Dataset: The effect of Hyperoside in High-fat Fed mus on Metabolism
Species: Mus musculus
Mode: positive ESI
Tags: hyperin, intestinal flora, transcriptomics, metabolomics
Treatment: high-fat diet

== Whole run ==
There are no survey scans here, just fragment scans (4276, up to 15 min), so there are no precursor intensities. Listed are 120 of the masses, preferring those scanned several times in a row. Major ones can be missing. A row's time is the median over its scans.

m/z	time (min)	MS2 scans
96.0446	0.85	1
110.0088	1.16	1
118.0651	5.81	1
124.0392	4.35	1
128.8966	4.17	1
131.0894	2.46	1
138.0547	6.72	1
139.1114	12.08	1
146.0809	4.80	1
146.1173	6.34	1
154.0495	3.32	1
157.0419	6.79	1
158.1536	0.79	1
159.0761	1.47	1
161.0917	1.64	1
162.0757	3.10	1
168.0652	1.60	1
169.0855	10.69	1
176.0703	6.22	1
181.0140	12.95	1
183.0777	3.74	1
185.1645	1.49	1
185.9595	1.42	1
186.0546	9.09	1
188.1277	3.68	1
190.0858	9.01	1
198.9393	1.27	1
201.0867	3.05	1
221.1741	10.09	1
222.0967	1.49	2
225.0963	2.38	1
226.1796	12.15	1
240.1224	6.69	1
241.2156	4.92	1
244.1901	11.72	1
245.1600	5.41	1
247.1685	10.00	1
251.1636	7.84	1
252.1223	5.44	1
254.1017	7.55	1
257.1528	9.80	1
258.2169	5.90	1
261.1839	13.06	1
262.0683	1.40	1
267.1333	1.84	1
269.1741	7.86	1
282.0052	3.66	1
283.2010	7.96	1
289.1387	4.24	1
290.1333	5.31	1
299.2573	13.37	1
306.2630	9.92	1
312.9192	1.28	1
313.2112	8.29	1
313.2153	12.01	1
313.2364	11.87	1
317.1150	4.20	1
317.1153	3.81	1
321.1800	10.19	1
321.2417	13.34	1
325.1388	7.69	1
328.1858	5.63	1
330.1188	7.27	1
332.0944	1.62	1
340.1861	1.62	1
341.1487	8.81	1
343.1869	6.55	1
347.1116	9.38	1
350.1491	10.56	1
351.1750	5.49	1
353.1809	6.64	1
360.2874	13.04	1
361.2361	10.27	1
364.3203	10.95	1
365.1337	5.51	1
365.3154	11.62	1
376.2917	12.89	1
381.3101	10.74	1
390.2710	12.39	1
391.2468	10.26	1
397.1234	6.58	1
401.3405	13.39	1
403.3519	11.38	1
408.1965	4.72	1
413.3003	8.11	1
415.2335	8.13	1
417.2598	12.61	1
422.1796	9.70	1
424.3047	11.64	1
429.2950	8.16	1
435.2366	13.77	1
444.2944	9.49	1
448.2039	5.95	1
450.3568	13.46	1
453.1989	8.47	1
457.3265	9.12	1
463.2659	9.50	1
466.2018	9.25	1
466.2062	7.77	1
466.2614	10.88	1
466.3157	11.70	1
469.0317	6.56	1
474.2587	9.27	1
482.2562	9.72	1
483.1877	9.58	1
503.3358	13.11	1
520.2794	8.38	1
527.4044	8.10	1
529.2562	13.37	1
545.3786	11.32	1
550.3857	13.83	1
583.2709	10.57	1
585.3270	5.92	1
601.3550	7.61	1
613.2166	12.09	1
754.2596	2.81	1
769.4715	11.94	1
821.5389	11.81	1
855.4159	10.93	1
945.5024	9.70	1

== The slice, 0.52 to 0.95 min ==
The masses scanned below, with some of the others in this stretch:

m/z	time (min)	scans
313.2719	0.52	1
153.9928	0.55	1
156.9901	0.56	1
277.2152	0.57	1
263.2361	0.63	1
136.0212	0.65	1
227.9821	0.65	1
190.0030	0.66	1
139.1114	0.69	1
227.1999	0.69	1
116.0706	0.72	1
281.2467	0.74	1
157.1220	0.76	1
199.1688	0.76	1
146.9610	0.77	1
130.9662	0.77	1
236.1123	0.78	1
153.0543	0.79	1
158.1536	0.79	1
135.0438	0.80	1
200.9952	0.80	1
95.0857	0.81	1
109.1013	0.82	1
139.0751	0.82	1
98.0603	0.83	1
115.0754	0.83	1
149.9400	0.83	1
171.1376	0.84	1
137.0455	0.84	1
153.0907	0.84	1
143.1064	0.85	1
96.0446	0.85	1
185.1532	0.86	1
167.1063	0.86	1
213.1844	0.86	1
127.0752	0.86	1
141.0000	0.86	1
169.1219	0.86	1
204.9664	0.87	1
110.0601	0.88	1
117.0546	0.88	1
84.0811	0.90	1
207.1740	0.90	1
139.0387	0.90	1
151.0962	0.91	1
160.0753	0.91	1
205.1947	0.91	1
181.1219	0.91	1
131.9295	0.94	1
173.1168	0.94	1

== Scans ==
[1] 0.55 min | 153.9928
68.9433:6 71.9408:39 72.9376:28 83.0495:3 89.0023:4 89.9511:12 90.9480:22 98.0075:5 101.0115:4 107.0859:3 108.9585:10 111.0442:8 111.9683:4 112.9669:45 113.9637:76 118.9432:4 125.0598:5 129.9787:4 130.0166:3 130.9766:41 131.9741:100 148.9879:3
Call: Unassigned.

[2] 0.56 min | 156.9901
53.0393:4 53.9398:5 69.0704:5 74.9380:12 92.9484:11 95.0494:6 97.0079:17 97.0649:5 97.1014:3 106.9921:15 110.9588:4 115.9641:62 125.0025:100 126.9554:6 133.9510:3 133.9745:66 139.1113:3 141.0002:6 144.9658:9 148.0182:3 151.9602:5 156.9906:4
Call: Unassigned.

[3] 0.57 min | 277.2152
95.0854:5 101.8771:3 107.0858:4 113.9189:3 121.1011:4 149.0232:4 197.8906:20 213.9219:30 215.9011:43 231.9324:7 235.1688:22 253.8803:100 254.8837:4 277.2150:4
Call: Losses from the precursor: C3H6 to 235.1688. Low-mass fragments fit 95.0854 C7H11+.

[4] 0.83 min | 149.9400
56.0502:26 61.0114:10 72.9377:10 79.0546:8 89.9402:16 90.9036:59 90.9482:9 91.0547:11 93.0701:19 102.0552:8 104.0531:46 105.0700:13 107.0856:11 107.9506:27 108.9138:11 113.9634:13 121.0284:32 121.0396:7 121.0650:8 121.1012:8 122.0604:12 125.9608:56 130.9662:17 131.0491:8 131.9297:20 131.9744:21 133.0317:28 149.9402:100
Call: Losses from the precursor: H2O to 131.9297, HCl to 113.9634.

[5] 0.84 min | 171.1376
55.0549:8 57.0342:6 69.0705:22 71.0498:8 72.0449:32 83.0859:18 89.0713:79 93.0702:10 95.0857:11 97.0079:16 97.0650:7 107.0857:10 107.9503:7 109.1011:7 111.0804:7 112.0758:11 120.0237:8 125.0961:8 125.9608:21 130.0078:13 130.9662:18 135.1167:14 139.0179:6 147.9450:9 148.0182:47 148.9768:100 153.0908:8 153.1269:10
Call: Ion C10H19O2+, likely [M+H]+ of C10H18O2; structure open. Much of the strong signal is not assigned to this ion.

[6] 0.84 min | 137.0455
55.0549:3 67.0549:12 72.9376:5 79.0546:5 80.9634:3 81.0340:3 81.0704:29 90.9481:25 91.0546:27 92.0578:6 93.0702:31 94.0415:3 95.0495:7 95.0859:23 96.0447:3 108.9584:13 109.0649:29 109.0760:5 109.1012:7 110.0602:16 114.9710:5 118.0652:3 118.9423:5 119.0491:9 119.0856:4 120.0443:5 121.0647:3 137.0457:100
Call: Composition C5H5N4O+; not identified further.

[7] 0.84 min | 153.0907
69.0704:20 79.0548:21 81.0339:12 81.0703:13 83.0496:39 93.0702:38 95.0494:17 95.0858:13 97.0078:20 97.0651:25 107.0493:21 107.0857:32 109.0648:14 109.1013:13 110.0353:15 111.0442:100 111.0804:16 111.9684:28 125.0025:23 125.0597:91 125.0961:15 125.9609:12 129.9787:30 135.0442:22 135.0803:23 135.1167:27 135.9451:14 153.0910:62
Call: Ion formula probably C9H13O2+. Estimated probability 0.78.
Peak assignments:
153.0910 = C9H13O2+ precursor
135.0803 = C9H11O+ (H2O lost)
125.0961 = C8H13O+ (CO lost)
125.0597 = C7H9O2+ (C2H4 lost)
111.0804 = C7H11O+ (C2H2O lost)
111.0442 = C6H7O2+ (C3H6 lost)
110.0353 = C6H6O2+•
109.1013 = C8H13+ (CO2 lost)
109.0648 = C7H9O+ (C2H4O lost)
107.0857 = C8H11+ (CH2O2 lost)
107.0493 = C7H7O+ (C2H6O lost)
97.0651 = C6H9O+ (C3H4O lost)
95.0858 = C7H11+ (C2H2O2 lost)
95.0494 = C6H7O+ (C3H6O lost)
93.0702 = C7H9+ (C2H4O2 lost)
83.0496 = C5H7O+ (C4H6O lost)
81.0703 = C6H9+ (C3H4O2 lost)
81.0339 = C5H5O+ (C4H8O lost)
79.0548 = C6H7+ (C3H6O2 lost)
69.0704 = C5H9+ (C4H4O2 lost)

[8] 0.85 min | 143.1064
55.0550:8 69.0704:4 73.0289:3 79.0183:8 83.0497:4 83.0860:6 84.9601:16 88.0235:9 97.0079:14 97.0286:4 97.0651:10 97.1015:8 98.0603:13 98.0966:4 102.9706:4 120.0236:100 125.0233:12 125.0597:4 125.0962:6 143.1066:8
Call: Ion C8H15O2+, likely [M+H]+ of C8H14O2; structure open. Much of the strong signal is not assigned to this ion.

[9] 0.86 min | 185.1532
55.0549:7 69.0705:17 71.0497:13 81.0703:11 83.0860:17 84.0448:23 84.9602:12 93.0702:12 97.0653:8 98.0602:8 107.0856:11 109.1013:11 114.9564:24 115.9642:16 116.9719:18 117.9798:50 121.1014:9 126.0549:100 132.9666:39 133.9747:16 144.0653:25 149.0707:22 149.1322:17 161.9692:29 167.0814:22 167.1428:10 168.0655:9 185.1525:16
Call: Ion C11H21O2+, likely [M+H]+ of C11H20O2; structure open. Much of the strong signal is not assigned to this ion.

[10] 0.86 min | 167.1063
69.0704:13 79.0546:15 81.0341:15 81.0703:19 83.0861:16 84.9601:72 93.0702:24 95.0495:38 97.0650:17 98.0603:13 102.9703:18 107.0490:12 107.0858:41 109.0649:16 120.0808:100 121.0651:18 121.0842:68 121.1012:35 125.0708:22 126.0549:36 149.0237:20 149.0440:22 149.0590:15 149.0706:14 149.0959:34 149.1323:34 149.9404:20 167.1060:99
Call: Losses from the precursor: H2O to 149.0959, CH2O2 to 121.1012, C2H6O to 121.0651, C2H4O2 to 107.0858. Low-mass fragments fit 149.0959 C10H13O+, 125.0708 C6H9N2O+, 121.1012 C9H13+, 121.0651 C8H9O+, 120.0808 C8H10N+, 109.0649 C7H9O+, 107.0858 C8H11+, 107.0490 C7H7O+, 98.0603 C5H8NO+, 97.0650 C6H9O+, 95.0495 C6H7O+, 93.0702 C7H9+, 81.0703 C6H9+, 79.0546 C6H7+. Commonly read as 120.0808 (phenylalanine immonium), though other structures fit.

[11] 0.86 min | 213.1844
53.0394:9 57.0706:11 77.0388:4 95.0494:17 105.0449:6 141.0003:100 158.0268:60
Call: Ion C13H25O2+, likely [M+H]+ of C13H24O2; structure open. Much of the strong signal is not assigned to this ion.

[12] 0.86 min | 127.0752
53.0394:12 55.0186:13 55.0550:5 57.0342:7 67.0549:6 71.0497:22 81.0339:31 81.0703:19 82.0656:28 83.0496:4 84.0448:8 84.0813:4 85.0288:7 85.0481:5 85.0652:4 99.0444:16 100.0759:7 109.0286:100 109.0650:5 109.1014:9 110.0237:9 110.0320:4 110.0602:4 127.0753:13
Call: Composition C7H11O2+; not identified further.

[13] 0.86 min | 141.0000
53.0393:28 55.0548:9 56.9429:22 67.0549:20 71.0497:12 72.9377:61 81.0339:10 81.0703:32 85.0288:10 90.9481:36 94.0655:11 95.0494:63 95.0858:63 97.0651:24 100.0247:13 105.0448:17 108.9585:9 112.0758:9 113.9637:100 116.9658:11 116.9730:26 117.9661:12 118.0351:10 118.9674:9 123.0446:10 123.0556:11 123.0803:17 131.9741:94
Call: Ion formula probably C6H5O2S+. This spectrum alone may not be enough to confirm it. Much of the strong signal is not assigned to this ion.

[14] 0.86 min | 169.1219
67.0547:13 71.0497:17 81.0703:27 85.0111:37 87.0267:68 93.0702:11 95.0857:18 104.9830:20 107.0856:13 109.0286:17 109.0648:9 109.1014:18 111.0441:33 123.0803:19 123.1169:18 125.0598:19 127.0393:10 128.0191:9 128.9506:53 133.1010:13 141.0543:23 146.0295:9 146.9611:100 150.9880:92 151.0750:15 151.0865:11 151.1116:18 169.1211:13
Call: Ion C10H17O2+, likely [M+H]+ of C10H16O2; structure open.

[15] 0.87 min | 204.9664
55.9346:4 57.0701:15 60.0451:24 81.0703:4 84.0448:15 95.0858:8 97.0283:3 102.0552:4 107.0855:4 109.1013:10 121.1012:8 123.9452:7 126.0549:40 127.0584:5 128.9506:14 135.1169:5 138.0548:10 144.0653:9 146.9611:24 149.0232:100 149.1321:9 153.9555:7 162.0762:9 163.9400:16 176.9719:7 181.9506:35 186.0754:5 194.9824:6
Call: No confident match or formula.

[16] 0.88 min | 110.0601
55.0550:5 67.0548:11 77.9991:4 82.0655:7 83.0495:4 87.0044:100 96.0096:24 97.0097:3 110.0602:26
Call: Composition C6H8NO+; not identified further. Much of the strong signal is not assigned to this ion.

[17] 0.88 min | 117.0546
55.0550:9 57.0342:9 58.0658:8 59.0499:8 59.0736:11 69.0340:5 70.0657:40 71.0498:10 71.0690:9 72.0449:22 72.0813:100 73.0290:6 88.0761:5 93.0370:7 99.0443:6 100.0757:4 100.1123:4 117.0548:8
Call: Low-mass fragments fit 99.0443 C5H7O2+.

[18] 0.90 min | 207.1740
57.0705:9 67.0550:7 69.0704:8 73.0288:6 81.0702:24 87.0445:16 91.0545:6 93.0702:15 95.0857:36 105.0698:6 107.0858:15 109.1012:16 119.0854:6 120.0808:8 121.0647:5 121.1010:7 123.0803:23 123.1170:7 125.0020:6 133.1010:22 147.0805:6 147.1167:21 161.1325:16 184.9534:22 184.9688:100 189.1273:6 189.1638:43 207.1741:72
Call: Ion C14H23O+, likely [M+H]+ of C14H22O; structure open. Estimated probability 0.82.
Peak assignments:
207.1741 = C14H23O+ precursor
189.1638 = C14H21+ (H2O lost)
161.1325 = C12H17+ (C2H6O lost)
147.1167 = C11H15+ (C3H8O lost)
133.1010 = C10H13+ (C4H10O lost)
123.1170 = C9H15+ (C5H8O lost)
123.0803 = C8H11O+ (C6H12 lost)
121.1010 = C9H13+ (C5H10O lost)
121.0647 = C8H9O+ (C6H14 lost)
119.0854 = C9H11+ (C5H12O lost)
109.1012 = C8H13+ (C6H10O lost)
107.0858 = C8H11+
105.0698 = C8H9+
95.0857 = C7H11+
93.0702 = C7H9+
91.0545 = C7H7+
81.0702 = C6H9+
69.0704 = C5H9+
67.0550 = C5H7+
57.0705 = C4H9+

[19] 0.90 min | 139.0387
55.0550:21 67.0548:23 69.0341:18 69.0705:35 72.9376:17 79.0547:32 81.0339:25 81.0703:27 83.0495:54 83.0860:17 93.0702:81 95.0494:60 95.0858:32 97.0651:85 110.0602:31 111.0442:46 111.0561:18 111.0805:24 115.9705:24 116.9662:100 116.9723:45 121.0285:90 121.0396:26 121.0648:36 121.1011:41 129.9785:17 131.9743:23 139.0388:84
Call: Ion formula probably C7H7O3+. This spectrum alone may not be enough to confirm it.

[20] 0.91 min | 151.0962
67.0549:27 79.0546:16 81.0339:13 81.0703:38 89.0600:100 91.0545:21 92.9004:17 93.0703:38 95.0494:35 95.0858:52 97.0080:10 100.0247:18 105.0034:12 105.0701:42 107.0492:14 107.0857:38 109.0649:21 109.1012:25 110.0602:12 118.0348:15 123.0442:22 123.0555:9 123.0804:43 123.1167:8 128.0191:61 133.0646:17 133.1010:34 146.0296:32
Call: Likely Triethylene glycol, OCCOCCOCCO (C6H14O4, [M+H]+).

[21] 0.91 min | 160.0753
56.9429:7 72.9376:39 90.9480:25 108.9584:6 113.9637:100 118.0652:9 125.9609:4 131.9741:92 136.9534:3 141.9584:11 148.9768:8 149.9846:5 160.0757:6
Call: Ion formula probably C10H10NO+. This spectrum alone may not be enough to confirm it. Much of the strong signal is not assigned to this ion.

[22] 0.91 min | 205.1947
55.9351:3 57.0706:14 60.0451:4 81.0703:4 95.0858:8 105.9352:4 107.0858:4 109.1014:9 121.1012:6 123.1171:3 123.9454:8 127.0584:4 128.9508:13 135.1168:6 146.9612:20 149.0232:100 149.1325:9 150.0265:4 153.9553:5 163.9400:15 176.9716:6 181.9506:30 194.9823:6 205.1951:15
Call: Ion formula probably C15H25+. Much of the strong signal is not assigned to this ion.

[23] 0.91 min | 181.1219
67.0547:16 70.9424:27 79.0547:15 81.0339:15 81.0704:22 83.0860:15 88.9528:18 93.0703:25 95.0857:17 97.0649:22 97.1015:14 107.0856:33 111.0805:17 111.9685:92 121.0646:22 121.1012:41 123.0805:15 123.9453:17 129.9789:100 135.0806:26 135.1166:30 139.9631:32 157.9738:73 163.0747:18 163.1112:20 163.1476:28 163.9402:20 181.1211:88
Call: Composition C11H17O2+; not identified further.

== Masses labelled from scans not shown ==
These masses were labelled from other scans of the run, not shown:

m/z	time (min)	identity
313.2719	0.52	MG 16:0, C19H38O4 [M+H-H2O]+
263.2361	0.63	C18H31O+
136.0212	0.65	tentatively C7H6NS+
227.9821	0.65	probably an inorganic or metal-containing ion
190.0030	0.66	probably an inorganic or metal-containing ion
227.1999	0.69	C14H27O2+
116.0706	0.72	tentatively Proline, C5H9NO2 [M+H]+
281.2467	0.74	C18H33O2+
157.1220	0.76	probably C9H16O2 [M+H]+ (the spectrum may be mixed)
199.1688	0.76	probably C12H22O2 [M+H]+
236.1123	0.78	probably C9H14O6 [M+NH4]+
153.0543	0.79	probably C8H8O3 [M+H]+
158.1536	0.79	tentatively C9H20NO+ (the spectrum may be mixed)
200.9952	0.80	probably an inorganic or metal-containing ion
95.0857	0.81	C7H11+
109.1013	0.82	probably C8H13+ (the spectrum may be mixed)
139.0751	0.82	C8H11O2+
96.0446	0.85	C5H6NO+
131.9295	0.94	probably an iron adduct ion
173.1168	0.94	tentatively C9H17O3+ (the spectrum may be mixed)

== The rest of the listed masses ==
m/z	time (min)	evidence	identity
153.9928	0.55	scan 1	unknown
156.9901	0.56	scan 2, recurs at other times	unknown (perhaps background, or a peak's tail)
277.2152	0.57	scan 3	unknown
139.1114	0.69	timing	probably [M+H-H2O]+ of the molecule that gives 157.1220 (C9H16O2)
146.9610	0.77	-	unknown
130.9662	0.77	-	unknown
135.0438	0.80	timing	probably [M+H-H2O]+ of the molecule that gives 153.0543 (C8H8O3)
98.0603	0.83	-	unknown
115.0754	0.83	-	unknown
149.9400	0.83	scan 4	unknown
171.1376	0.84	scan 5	probably C10H18O2 [M+H]+ (the spectrum may be mixed)
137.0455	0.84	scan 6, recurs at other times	probably C5H5N4O+ (perhaps background, or a peak's tail)
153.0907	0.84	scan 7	tentatively C9H13O2+
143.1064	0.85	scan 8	probably C8H14O2 [M+H]+ (the spectrum may be mixed)
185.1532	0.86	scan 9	probably C11H20O2 [M+H]+ (the spectrum may be mixed)
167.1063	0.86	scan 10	unknown
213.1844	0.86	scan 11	probably C13H24O2 [M+H]+ (the spectrum may be mixed)
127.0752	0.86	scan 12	probably C7H11O2+
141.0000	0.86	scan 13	tentatively C6H5O2S+ (the spectrum may be mixed)
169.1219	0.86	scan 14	probably C10H16O2 [M+H]+
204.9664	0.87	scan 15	unknown
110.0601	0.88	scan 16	probably C6H8NO+ (the spectrum may be mixed)
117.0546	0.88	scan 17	unknown
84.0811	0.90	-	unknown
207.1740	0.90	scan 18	probably C14H22O [M+H]+
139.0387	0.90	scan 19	tentatively C7H7O3+
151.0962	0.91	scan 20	likely Triethylene glycol, C6H14O4 [M+H]+, usually a lab contaminant
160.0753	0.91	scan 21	tentatively C10H10NO+ (the spectrum may be mixed)
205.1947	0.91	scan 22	tentatively C15H25+ (the spectrum may be mixed)
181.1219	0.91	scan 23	probably C11H17O2+

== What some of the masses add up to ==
- At 0.76 min, 2 masses probably come from one molecule, C9H16O2: 157.1220 [M+H]+ and 139.1114 [M+H-H2O]+.
- At 0.79 min, 2 masses probably come from one molecule, C8H8O3: 153.0543 [M+H]+ and 135.0438 [M+H-H2O]+.